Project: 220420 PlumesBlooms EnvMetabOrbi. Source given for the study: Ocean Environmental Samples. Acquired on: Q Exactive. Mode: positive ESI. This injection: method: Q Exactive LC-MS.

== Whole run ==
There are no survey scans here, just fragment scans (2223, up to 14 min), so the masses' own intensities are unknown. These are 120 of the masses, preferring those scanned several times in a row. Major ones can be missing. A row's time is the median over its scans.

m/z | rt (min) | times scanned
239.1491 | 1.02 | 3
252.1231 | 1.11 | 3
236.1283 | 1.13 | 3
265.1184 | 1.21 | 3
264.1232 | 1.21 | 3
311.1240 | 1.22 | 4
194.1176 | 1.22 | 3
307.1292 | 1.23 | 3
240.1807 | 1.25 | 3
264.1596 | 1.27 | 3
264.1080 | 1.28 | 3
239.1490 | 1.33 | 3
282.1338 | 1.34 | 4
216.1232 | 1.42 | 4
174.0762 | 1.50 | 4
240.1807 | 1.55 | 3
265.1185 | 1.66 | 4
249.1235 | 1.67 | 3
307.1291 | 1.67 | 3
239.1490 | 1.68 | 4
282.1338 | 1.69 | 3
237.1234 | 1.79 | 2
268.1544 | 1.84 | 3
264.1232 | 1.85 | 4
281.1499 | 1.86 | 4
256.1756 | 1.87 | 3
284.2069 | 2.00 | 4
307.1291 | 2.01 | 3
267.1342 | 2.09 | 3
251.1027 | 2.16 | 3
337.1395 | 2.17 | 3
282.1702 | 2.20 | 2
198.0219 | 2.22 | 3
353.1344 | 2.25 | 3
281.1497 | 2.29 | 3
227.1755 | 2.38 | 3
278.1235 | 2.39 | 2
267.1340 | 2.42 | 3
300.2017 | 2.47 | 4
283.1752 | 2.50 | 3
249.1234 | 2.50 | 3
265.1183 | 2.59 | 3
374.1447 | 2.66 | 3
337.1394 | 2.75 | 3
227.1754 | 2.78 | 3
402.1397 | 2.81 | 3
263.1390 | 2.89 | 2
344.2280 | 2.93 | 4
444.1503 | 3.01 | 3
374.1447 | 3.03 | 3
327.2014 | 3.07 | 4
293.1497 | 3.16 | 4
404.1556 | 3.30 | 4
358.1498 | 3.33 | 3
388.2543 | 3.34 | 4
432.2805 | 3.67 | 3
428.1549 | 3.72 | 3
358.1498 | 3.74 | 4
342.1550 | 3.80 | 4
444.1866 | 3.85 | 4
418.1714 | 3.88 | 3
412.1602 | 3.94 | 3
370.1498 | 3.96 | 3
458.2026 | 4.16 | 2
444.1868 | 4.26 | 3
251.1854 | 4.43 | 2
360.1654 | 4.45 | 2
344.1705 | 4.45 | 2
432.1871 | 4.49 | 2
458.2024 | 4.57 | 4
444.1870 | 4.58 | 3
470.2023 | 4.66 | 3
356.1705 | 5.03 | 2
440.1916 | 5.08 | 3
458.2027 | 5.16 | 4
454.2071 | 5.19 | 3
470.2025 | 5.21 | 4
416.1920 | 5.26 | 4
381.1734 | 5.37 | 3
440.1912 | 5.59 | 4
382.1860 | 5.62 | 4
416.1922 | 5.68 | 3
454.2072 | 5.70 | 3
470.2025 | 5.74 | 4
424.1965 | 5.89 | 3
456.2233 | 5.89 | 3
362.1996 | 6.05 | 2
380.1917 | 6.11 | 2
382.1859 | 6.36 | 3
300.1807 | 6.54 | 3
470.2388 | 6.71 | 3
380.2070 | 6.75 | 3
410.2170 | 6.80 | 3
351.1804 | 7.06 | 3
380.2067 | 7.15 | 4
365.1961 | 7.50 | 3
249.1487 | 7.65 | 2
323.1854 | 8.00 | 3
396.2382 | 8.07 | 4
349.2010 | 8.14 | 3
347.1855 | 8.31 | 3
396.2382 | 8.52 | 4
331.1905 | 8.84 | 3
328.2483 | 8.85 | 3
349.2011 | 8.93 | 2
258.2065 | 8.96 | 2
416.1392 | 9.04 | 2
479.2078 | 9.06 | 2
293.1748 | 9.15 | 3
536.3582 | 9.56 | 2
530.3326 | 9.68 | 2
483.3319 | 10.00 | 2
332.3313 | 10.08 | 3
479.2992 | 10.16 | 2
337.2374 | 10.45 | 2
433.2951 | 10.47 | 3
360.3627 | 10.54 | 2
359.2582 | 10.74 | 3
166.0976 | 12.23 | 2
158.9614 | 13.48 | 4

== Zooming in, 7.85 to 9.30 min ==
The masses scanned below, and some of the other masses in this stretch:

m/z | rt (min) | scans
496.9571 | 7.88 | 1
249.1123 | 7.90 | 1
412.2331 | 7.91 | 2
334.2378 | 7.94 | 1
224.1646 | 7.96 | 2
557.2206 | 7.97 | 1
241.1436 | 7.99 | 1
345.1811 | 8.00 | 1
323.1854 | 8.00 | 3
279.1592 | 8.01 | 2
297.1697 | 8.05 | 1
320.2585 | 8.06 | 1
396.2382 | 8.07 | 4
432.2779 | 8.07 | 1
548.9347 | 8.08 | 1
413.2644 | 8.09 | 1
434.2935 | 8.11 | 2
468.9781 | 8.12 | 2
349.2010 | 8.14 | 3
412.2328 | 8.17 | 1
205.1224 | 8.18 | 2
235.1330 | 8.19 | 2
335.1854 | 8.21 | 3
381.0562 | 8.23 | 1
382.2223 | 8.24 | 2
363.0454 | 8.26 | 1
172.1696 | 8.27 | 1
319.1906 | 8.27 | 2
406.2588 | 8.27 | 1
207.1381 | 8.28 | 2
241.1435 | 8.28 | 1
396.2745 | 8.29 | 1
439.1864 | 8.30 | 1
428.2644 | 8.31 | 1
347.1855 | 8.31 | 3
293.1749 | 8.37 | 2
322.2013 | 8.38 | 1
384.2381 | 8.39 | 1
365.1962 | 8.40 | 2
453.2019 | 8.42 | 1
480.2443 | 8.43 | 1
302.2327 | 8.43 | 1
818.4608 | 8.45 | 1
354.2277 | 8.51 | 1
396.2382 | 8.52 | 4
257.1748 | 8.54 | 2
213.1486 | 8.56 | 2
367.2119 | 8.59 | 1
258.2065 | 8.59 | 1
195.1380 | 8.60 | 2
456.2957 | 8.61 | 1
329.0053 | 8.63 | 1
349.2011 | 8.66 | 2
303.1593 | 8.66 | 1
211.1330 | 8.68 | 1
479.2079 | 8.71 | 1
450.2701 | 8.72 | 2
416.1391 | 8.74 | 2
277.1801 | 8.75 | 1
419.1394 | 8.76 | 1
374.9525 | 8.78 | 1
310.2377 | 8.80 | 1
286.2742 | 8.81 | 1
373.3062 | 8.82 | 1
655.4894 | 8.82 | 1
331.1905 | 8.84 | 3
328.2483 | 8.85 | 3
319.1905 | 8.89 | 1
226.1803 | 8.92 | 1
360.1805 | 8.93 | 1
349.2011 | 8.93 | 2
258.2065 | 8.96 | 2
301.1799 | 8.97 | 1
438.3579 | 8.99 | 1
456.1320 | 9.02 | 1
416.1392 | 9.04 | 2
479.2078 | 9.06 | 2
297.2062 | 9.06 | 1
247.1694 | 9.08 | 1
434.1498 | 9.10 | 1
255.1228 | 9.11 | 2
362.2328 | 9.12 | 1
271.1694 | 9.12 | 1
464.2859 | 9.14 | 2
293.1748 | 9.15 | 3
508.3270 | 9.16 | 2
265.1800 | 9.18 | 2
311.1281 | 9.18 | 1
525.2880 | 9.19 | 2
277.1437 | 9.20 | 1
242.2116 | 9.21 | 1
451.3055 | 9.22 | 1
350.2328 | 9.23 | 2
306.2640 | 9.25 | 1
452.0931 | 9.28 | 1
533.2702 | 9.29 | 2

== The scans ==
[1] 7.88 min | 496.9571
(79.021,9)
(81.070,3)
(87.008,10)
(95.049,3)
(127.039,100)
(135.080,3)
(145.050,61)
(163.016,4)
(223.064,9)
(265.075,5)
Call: Small ions: 145.050 C6H9O4+, 127.039 C6H7O3+, 87.008 C3H3O3+. No confident formula. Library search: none.

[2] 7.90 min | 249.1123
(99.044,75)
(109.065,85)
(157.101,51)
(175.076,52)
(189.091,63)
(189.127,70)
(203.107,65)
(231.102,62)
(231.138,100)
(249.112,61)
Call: Composition C14H17O4+; not identified further. Estimated probability 1.00.
Annotated peaks:
- 99.044 C5H7O2+
- 109.065 C7H9O+
- 157.101 C12H13+ loss of C2H4O4
- 175.076 C11H11O2+ loss of C3H6O2
- 189.091 C12H13O2+ loss of C2H4O2
- 203.107 C13H15O2+ loss of CH2O2
- 231.102 C14H15O3+ loss of H2O
- 249.112 C14H17O4+ (precursor)

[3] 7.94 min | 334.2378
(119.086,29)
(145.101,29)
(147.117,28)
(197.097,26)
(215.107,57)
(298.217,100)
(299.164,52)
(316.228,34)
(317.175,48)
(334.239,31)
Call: Likely formula C20H31NO3 ([M+H]+, ion C20H32NO3+). Estimated probability 0.82.
Annotated peaks:
- 119.086 C9H11+
- 147.117 C11H15+
- 298.217 C20H28NO+ loss of 2 H2O
- 316.228 C20H30NO2+ loss of H2O
- 334.239 C20H32NO3+ (precursor)

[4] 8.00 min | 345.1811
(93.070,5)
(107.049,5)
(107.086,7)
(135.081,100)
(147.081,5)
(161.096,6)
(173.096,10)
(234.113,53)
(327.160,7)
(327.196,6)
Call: Composition C19H25N2O4+; not identified further. Estimated probability 0.97.
Annotated peaks:
- 93.070 C7H9+
- 107.049 C7H7O+
- 107.086 C8H11+
- 147.081 C10H11O+
- 161.096 C11H13O+
- 173.096 C12H13O+
- 234.113 C13H16NO3+

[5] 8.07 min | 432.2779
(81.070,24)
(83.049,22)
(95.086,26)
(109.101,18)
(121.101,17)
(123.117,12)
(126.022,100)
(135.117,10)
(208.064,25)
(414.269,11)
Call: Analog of FA 20:3 amide of taurine; mass difference +18.0106, +H2O. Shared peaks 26, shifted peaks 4. That gives C22H42NO5S+. The link is tentative.
Annotated peaks:
- 81.070 C6H9+
- 95.086 C7H11+
- 109.101 C8H13+
- 123.117 C9H15+
- 126.022 C2H8NO3S+
- 135.117 C10H15+
- 208.064 C7H14NO4S+
- 414.269 C22H40NO4S+ loss of H2O

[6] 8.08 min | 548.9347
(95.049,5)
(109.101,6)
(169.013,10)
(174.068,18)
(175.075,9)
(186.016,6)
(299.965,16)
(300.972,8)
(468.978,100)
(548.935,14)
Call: Neutral losses: SO3 to 468.978. Small ions: 109.101 C8H13+, 95.049 C6H7O+. No confident formula. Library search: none.

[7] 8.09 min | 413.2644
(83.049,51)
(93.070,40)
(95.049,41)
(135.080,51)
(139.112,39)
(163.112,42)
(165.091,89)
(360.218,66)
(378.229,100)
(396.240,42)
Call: Likely formula C21H33NO6 ([M+NH4]+, ion C21H37N2O6+). Estimated probability 0.87.
Annotated peaks:
- 83.049 C5H7O+
- 93.070 C7H9+
- 95.049 C6H7O+
- 139.112 C9H15O+
- 163.112 C11H15O+
- 165.091 C10H13O2+
- 360.218 C21H30NO4+ loss of 2 H2O + NH3

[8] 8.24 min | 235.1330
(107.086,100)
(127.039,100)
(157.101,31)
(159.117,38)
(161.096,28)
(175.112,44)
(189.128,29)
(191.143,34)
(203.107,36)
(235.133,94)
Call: Composition C14H19O3+; not identified further. Estimated probability 1.00.
Annotated peaks:
- 107.086 C8H11+
- 127.039 C6H7O3+
- 157.101 C12H13+ loss of C2H6O3
- 161.096 C11H13O+ loss of C3H6O2
- 175.112 C12H15O+ loss of C2H4O2
- 189.128 C13H17O+ loss of CH2O2
- 191.143 C13H19O+ loss of CO2
- 203.107 C13H15O2+ loss of CH4O
- 235.133 C14H19O3+ (precursor)

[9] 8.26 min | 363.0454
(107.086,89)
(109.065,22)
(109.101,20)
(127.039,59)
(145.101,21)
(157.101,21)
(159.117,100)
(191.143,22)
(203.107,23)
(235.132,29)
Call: Small ions: 157.101 C12H13+, 127.039 C6H7O3+, 109.101 C8H13+, 109.065 C7H9O+, 107.086 C8H11+. No confident formula. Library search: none.

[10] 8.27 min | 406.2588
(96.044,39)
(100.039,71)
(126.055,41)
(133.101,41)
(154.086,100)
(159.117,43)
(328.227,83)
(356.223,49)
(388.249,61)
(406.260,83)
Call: Composition C23H36NO5+; not identified further. Estimated probability 1.00.
Annotated peaks:
- 96.044 C5H6NO+
- 100.039 C4H6NO2+
- 126.055 C6H8NO2+
- 154.086 C8H12NO2+
- 328.227 C21H30NO2+ loss of C2H6O3
- 356.223 C22H30NO3+
- 388.249 C23H34NO4+ loss of H2O
- 406.260 C23H36NO5+ (precursor)

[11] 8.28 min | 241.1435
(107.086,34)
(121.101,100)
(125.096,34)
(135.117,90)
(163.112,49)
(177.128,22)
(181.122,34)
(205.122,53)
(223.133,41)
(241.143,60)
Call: Likely formula C13H20O4 ([M+H]+, ion C13H21O4+). Estimated probability 0.96.
Annotated peaks:
- 107.086 C8H11+
- 125.096 C8H13O+
- 135.117 C10H15+
- 163.112 C11H15O+ loss of C2H6O3
- 177.128 C12H17O+ loss of CH2O2 + H2O
- 181.122 C11H17O2+ loss of C2H4O2
- 205.122 C13H17O2+ loss of 2 H2O
- 223.133 C13H19O3+ loss of H2O
- 241.143 C13H21O4+ (precursor)

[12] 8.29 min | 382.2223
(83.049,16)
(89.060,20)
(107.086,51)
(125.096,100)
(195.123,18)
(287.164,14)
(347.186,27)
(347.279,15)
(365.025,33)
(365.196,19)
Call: Likely formula C20H28O6 ([M+NH4]+, ion C20H32NO6+). Estimated probability 0.96.
Annotated peaks:
- 83.049 C5H7O+
- 89.060 C4H9O2+
- 107.086 C8H11+
- 125.096 C8H13O+
- 195.123 C8H19O5+
- 287.164 C18H23O3+
- 347.186 C20H27O5+ loss of H2O + NH3
- 365.196 C20H29O6+ loss of NH3

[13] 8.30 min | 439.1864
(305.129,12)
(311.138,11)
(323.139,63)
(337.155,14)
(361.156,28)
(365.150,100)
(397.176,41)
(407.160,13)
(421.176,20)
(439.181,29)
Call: Likely formula C24H26N2O6 ([M+H]+, ion C24H27N2O6+). Estimated probability 0.90.
Annotated peaks:
- 305.129 C19H17N2O2+
- 323.139 C19H19N2O3+
- 337.155 C20H21N2O3+
- 361.156 C22H21N2O3+ loss of C2H6O3
- 365.150 C21H21N2O4+ loss of C3H6O2
- 397.176 C22H25N2O5+ loss of C2H2O
- 407.160 C23H23N2O5+ loss of CH4O
- 421.176 C24H25N2O5+ loss of H2O

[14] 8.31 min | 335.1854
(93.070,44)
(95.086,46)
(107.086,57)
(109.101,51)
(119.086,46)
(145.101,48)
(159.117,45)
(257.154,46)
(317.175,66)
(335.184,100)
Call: Composition C19H27O5+; not identified further. Estimated probability 1.00.
Annotated peaks:
- 93.070 C7H9+
- 95.086 C7H11+
- 107.086 C8H11+
- 109.101 C8H13+
- 119.086 C9H11+
- 257.154 C17H21O2+ loss of C2H6O3
- 317.175 C19H25O4+ loss of H2O
- 335.184 C19H27O5+ (precursor)

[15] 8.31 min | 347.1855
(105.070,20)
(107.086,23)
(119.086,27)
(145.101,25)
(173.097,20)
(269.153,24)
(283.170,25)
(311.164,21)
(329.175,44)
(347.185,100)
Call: Composition C20H27O5+; not identified further. Estimated probability 0.99.
Annotated peaks:
- 105.070 C8H9+
- 107.086 C8H11+
- 119.086 C9H11+
- 173.097 C12H13O+
- 269.153 C18H21O2+ loss of C2H6O3
- 283.170 C19H23O2+ loss of CH2O2 + H2O
- 311.164 C20H23O3+ loss of 2 H2O
- 329.175 C20H25O4+ loss of H2O
- 347.185 C20H27O5+ (precursor)

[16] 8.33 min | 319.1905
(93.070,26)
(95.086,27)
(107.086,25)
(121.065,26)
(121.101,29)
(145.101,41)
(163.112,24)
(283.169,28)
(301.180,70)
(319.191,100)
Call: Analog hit: parthenolide | C=C1C(=O)OC2C1CCC(C)=CCCC1(C)OC21 | [M+H]+ | delta +70.0419 | +C4H6O. (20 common, 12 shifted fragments) Likely C19H26O4, observed as [M+H]+. The link is tentative.
Annotated peaks:
- 93.070 C7H9+
- 95.086 C7H11+
- 107.086 C8H11+
- 121.065 C8H9O+
- 163.112 C11H15O+
- 283.169 C19H23O2+ loss of 2 H2O
- 301.180 C19H25O3+ loss of H2O
- 319.191 C19H27O4+ (precursor)

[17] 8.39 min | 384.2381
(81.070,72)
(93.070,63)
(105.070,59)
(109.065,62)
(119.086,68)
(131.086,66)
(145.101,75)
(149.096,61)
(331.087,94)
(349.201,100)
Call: Likely formula C20H30O6 ([M+NH4]+, ion C20H34NO6+). Estimated probability 0.83.
Chance of each structure for C20H30O6 [M+NH4]+:
- CC1CCC2(C)C(CC(O)C(O)C23CO3)C1(C)CCC1=CC(=O)OC1O, p=0.18
- CC1CCC2(C)C(CC(O)C(O)C23CO3)C1(C)CCC1=CC(O)OC1=O, p=0.04
- not listed, p=0.78
Annotated peaks:
- 81.070 C6H9+
- 93.070 C7H9+
- 105.070 C8H9+
- 109.065 C7H9O+
- 119.086 C9H11+
- 131.086 C10H11+
- 149.096 C10H13O+
- 349.201 C20H29O5+ loss of H2O + NH3

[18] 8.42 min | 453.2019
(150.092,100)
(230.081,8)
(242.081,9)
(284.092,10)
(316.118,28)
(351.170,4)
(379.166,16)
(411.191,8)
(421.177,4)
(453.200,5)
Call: Likely formula C25H28N2O6 ([M+H]+, ion C25H29N2O6+). Estimated probability 0.70.
Annotated peaks:
- 150.092 C9H12NO+
- 230.081 C13H12NO3+
- 242.081 C14H12NO3+
- 284.092 C16H14NO4+
- 316.118 C17H18NO5+
- 379.166 C22H23N2O4+ loss of C3H6O2
- 411.191 C23H27N2O5+ loss of C2H2O
- 421.177 C24H25N2O5+ loss of CH4O
- 453.200 C25H29N2O6+ (precursor)

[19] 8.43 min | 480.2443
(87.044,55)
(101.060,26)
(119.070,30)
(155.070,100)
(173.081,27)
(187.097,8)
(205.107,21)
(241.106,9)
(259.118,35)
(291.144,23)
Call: Likely formula C21H34O11 ([M+NH4]+, ion C21H38NO11+). Estimated probability 0.98. Likely class: Carboxylic acids and derivatives.
Chance of each structure for C21H34O11 [M+NH4]+:
- COC(=O)CC(C)OC(=O)CC(C)OC(=O)CC(C)OC(=O)CC(C)OC(=O)CC(C)O (in silico), p=0.18
- not listed, p=0.82
Annotated peaks:
- 87.044 C4H7O2+
- 101.060 C5H9O2+
- 119.070 C5H11O3+
- 155.070 C8H11O3+
- 173.081 C8H13O4+
- 187.097 C9H15O4+
- 205.107 C9H17O5+
- 241.106 C12H17O5+
- 259.118 C12H19O6+
- 291.144 C13H23O7+

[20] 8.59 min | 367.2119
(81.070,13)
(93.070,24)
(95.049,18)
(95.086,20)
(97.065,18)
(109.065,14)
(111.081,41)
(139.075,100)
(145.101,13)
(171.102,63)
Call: Composition C20H31O6+; not identified further. Estimated probability 1.00.
Annotated peaks:
- 81.070 C6H9+
- 93.070 C7H9+
- 95.049 C6H7O+
- 95.086 C7H11+
- 97.065 C6H9O+
- 109.065 C7H9O+
- 111.081 C7H11O+
- 139.075 C8H11O2+
- 171.102 C9H15O3+

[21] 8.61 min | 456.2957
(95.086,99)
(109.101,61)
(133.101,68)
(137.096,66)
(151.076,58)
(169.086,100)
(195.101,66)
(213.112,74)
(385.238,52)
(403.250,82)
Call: Likely formula C24H38O7 ([M+NH4]+, ion C24H42NO7+). Estimated probability 0.98.
Annotated peaks:
- 95.086 C7H11+
- 109.101 C8H13+
- 137.096 C9H13O+
- 151.076 C9H11O2+
- 169.086 C9H13O3+
- 195.101 C11H15O3+
- 213.112 C11H17O4+
- 385.238 C24H33O4+

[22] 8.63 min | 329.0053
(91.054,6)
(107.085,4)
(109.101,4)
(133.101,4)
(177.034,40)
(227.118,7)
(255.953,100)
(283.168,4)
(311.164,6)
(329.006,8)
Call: Tentative formulas, best first: C13H15BrClN2O+, score 0.87. If right, neutral C13H14BrClN2O, [M+H]+. Under C13H15BrClN2O+: fragments: 255.953 C10H8BrClN+, 109.101 C8H13+, 107.085 C8H11+, 91.054 C7H7+. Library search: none.

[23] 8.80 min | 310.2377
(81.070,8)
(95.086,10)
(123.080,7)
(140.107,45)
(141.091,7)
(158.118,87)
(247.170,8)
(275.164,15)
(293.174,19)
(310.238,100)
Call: Composition C18H32NO3+; not identified further. Estimated probability 0.96.
Annotated peaks:
- 81.070 C6H9+
- 95.086 C7H11+
- 123.080 C8H11O+
- 140.107 C8H14NO+
- 141.091 C8H13O2+
- 158.118 C8H16NO2+
- 247.170 C16H23O2+
- 310.238 C18H32NO3+ (precursor)

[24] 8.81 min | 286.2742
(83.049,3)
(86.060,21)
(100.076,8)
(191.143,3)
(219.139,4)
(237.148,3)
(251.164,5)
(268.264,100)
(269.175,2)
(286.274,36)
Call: Likely formula C17H35NO2 ([M+H]+, ion C17H36NO2+). Estimated probability 0.85.
Annotated peaks:
- 86.060 C4H8NO+
- 100.076 C5H10NO+
- 268.264 C17H34NO+ loss of H2O
- 286.274 C17H36NO2+ (precursor)

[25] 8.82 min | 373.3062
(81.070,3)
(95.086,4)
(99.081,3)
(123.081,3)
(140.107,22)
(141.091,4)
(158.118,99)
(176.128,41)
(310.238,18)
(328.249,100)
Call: Tentative composition C20H41N2O4+. Estimated probability 0.71.
Annotated peaks:
- 140.107 C8H14NO+
- 141.091 C8H13O2+
- 158.118 C8H16NO2+
- 176.128 C8H18NO3+
- 310.238 C18H32NO3+
- 328.249 C18H34NO4+ loss of C2H7N

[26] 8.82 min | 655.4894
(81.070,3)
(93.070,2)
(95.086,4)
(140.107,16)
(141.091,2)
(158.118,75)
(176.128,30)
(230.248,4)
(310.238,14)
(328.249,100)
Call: Composition C36H67N2O8+; not identified further. Estimated probability 0.99.
Annotated peaks:
- 140.107 C8H14NO+
- 158.118 C8H16NO2+
- 176.128 C8H18NO3+
- 310.238 C18H32NO3+
- 328.249 C18H34NO4+

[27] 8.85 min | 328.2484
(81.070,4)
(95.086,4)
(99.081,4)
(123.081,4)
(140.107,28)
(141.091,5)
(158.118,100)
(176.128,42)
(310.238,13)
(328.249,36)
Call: Level 2: C18H33NO4 | [M+H]+ | CC(C)CC1NC(=O)CCCCCCCC(C)OC(=O)CC1O.
Annotated peaks:
- 123.081 C8H11O+
- 140.107 C8H14NO+
- 158.118 C8H16NO2+
- 176.128 C8H18NO3+
- 310.238 C18H32NO3+ loss of H2O
- 328.249 C18H34NO4+ (precursor)

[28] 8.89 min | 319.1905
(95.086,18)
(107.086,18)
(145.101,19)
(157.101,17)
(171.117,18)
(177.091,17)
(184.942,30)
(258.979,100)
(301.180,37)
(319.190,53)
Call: Composition C19H27O4+; not identified further. Estimated probability 0.98.
Annotated peaks:
- 95.086 C7H11+
- 107.086 C8H11+
- 157.101 C12H13+
- 171.117 C13H15+
- 177.091 C11H13O2+
- 301.180 C19H25O3+ loss of H2O
- 319.190 C19H27O4+ (precursor)

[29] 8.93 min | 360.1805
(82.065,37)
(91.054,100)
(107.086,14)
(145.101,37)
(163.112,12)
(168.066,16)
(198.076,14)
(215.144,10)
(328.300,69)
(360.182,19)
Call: Likely formula C20H25NO5 ([M+H]+, ion C20H26NO5+). Estimated probability 0.82.
Annotated peaks:
- 82.065 C5H8N+
- 91.054 C7H7+
- 107.086 C8H11+
- 163.112 C11H15O+
- 168.066 C8H10NO3+
- 198.076 C9H12NO4+
- 215.144 C15H19O+
- 360.182 C20H26NO5+ (precursor)

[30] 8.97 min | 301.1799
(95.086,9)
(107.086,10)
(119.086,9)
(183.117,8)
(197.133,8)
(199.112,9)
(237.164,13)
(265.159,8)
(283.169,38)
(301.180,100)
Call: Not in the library, but it fragments like 3,8,12,16-tetramethyl-7,18-dioxatricyclo[13.3.0.06,8]octadeca-2,11,15-trien-17-one (CC1=CCCC2(C)OC2CCC(C)=CC2OC(=O)C(C)=C2CC1) offset by -16.0313 = -CH4. (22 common, 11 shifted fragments) That gives C19H24O3 ([M+H]+). The formula is firmer than the structure.
Annotated peaks:
- 95.086 C7H11+
- 107.086 C8H11+
- 119.086 C9H11+
- 183.117 C14H15+
- 197.133 C15H17+
- 237.164 C18H21+ loss of CH2O2 + H2O
- 265.159 C19H21O+ loss of 2 H2O
- 283.169 C19H23O2+ loss of H2O
- 301.180 C19H25O3+ (precursor)

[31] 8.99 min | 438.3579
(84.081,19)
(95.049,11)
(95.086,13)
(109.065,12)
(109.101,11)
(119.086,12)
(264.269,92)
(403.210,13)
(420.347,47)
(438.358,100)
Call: Composition C26H48NO4+; not identified further. Estimated probability 0.99.
Annotated peaks:
- 84.081 C5H10N+
- 95.049 C6H7O+
- 95.086 C7H11+
- 109.065 C7H9O+
- 109.101 C8H13+
- 119.086 C9H11+
- 264.269 C18H34N+
- 420.347 C26H46NO3+ loss of H2O
- 438.358 C26H48NO4+ (precursor)

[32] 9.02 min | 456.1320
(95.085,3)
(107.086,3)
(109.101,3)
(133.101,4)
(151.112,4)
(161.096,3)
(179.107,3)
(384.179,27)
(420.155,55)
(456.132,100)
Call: Likely formula C20H29Cl2NO5 ([M+Na]+, ion C20H29Cl2NNaO5+). Estimated probability 0.91.
Annotated peaks:
- 95.085 C7H11+
- 107.086 C8H11+
- 109.101 C8H13+
- 151.112 C10H15O+
- 161.096 C11H13O+
- 179.107 C11H15O2+
- 420.155 C20H28ClNNaO5+ loss of HCl
- 456.132 C20H29Cl2NNaO5+ (precursor)

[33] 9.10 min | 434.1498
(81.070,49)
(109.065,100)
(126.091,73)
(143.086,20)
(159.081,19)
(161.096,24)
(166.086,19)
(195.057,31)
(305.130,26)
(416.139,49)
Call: Comes out with scan 32, and together they fit one molecule, C20H29Cl2NO5, as [M+Na]+ there and [M+H]+ here. That would make the ion C20H30Cl2NO5+.
Annotated peaks:
- 81.070 C6H9+
- 109.065 C7H9O+
- 126.091 C7H12NO+
- 143.086 C11H11+
- 159.081 C11H11O+
- 161.096 C11H13O+
- 166.086 C9H12NO2+
- 195.057 C11H12ClO+
- 305.130 C18H22ClO2+
- 416.139 C20H28Cl2NO4+ loss of H2O

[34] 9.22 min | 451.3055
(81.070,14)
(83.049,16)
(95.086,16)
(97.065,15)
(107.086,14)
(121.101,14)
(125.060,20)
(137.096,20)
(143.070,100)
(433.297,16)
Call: Composition C26H43O6+; not identified further. Estimated probability 0.97.
Annotated peaks:
- 81.070 C6H9+
- 83.049 C5H7O+
- 95.086 C7H11+
- 97.065 C6H9O+
- 107.086 C8H11+
- 125.060 C7H9O2+
- 137.096 C9H13O+
- 143.070 C7H11O3+

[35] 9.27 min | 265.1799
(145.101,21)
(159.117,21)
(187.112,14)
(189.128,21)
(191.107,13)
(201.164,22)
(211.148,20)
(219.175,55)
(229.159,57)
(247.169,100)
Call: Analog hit: Damsin | C=C1C(=O)OC2C1CCC(C)C1CCC(=O)C12C | [M+H]+ | delta +16.0313 | +CH4. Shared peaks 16, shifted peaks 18. That gives C16H24O3 ([M+H]+). The formula is firmer than the structure.
Annotated peaks:
- 187.112 C13H15O+
- 189.128 C13H17O+ loss of C3H8O2
- 191.107 C12H15O2+ loss of C4H10O
- 201.164 C15H21+ loss of CH2O2 + H2O
- 211.148 C16H19+ loss of 3 H2O
- 219.175 C15H23O+ loss of CH2O2
- 229.159 C16H21O+ loss of 2 H2O
- 247.169 C16H23O2+ loss of H2O

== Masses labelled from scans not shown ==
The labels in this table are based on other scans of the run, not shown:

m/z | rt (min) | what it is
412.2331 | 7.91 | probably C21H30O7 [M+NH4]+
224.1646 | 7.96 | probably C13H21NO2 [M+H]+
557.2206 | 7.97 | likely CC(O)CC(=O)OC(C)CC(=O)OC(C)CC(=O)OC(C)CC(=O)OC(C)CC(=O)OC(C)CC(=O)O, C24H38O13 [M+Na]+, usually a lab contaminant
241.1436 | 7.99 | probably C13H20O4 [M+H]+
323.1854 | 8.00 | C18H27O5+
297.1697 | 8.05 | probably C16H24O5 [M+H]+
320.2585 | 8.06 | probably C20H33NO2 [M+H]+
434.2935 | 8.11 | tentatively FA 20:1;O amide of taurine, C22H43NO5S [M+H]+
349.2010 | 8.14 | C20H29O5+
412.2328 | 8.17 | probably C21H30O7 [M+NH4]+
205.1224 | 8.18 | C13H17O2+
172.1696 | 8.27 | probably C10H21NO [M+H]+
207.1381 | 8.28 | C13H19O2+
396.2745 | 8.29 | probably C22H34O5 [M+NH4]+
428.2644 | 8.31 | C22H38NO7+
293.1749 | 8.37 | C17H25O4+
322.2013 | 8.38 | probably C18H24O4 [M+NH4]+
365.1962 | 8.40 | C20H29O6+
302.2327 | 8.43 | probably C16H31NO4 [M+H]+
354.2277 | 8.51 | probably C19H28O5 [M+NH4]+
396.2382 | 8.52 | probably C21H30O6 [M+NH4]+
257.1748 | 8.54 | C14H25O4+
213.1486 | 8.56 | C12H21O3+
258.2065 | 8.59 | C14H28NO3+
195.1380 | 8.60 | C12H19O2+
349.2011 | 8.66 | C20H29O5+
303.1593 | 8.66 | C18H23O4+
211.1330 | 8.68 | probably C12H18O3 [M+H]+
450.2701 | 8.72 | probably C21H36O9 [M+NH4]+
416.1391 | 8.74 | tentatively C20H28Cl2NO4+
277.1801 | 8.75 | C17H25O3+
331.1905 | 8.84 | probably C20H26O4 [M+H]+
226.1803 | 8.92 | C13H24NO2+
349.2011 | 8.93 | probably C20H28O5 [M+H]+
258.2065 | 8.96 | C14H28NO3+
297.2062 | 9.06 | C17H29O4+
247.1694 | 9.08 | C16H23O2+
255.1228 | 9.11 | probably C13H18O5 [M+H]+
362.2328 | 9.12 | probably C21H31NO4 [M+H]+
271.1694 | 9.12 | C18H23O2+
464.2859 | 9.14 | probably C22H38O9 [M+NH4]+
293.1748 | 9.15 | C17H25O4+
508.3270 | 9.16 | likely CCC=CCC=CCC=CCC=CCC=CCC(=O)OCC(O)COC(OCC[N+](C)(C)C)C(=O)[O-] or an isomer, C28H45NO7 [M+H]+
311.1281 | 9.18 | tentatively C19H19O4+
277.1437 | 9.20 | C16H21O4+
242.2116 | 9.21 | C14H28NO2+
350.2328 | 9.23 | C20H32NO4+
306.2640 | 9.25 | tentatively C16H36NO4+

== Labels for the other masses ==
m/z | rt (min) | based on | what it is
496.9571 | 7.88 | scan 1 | unknown
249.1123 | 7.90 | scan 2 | C14H17O4+
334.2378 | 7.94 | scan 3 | probably C20H31NO3 [M+H]+
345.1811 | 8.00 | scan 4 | C19H25N2O4+
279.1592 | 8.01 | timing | probably [M+H-H2O]+ of the molecule that gives 297.1697 (C16H24O5)
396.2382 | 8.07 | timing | probably [M+H]+ of the molecule that gives 413.2644 (C21H33NO6)
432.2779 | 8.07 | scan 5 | C22H42NO5S+
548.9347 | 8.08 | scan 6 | unknown
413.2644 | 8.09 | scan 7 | probably C21H33NO6 [M+NH4]+
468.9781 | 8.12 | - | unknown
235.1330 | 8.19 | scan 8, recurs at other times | C14H19O3+ (perhaps background, or a peak's tail)
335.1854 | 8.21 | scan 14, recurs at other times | C19H27O5+ (perhaps background, or a peak's tail)
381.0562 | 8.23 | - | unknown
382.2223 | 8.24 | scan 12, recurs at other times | probably C20H28O6 [M+NH4]+ (perhaps background, or a peak's tail)
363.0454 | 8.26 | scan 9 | unknown
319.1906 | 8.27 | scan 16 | probably C19H26O4 [M+H]+
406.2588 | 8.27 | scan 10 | C23H36NO5+
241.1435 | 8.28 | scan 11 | probably C13H20O4 [M+H]+
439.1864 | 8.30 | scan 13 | probably C24H26N2O6 [M+H]+
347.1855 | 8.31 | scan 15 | C20H27O5+
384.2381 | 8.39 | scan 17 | probably C20H30O6 [M+NH4]+
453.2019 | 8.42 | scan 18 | probably C25H28N2O6 [M+H]+
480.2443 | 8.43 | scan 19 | probably C21H34O11 [M+NH4]+
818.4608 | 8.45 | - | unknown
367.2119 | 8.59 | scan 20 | C20H31O6+
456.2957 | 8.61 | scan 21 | probably C24H38O7 [M+NH4]+
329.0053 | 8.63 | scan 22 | unknown
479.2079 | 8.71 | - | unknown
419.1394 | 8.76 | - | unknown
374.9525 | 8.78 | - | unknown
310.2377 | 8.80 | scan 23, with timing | probably [M+H-H2O]+ of the molecule that gives 328.2483 (putatively CC(C)CC1NC(=O)CCCCCCCC(C)OC(=O)CC1O)
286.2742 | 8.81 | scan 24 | probably C17H35NO2 [M+H]+
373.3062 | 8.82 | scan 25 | tentatively C20H41N2O4+
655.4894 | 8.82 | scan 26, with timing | probably [2M+H]+ of the molecule that gives 328.2483 (putatively CC(C)CC1NC(=O)CCCCCCCC(C)OC(=O)CC1O)
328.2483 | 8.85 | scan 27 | putatively CC(C)CC1NC(=O)CCCCCCCC(C)OC(=O)CC1O, C18H33NO4 [M+H]+
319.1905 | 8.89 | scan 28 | C19H27O4+
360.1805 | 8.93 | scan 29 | probably C20H25NO5 [M+H]+
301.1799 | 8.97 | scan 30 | probably C19H24O3 [M+H]+
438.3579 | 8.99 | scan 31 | C26H48NO4+
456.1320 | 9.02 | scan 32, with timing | probably [M+Na]+ of the molecule that gives 434.1498 (C20H29Cl2NO5)
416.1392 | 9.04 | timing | probably [M+H-H2O]+ of the molecule that gives 434.1498 (C20H29Cl2NO5)
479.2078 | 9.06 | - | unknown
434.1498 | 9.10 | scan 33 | probably C20H29Cl2NO5 [M+H]+
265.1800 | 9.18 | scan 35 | probably C16H24O3 [M+H]+
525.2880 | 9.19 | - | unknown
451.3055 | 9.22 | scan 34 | C26H43O6+
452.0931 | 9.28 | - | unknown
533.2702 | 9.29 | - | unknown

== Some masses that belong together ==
- At 8.05 min, 2 masses probably come from one molecule, C16H24O5: 297.1697 [M+H]+ and 279.1592 [M+H-H2O]+.
- At 8.09 min, 2 masses probably come from one molecule, C21H33NO6: 413.2644 [M+NH4]+ and 396.2382 [M+H]+.
- At 8.85 min, 3 masses probably come from one molecule, putatively CC(C)CC1NC(=O)CCCCCCCC(C)OC(=O)CC1O (C18H33NO4): 328.2483 [M+H]+, 310.2377 [M+H-H2O]+ and 655.4894 [2M+H]+.
- At 9.10 min, 3 masses probably come from one molecule, C20H29Cl2NO5: 434.1498 [M+H]+, 456.1320 [M+Na]+ and 416.1392 [M+H-H2O]+.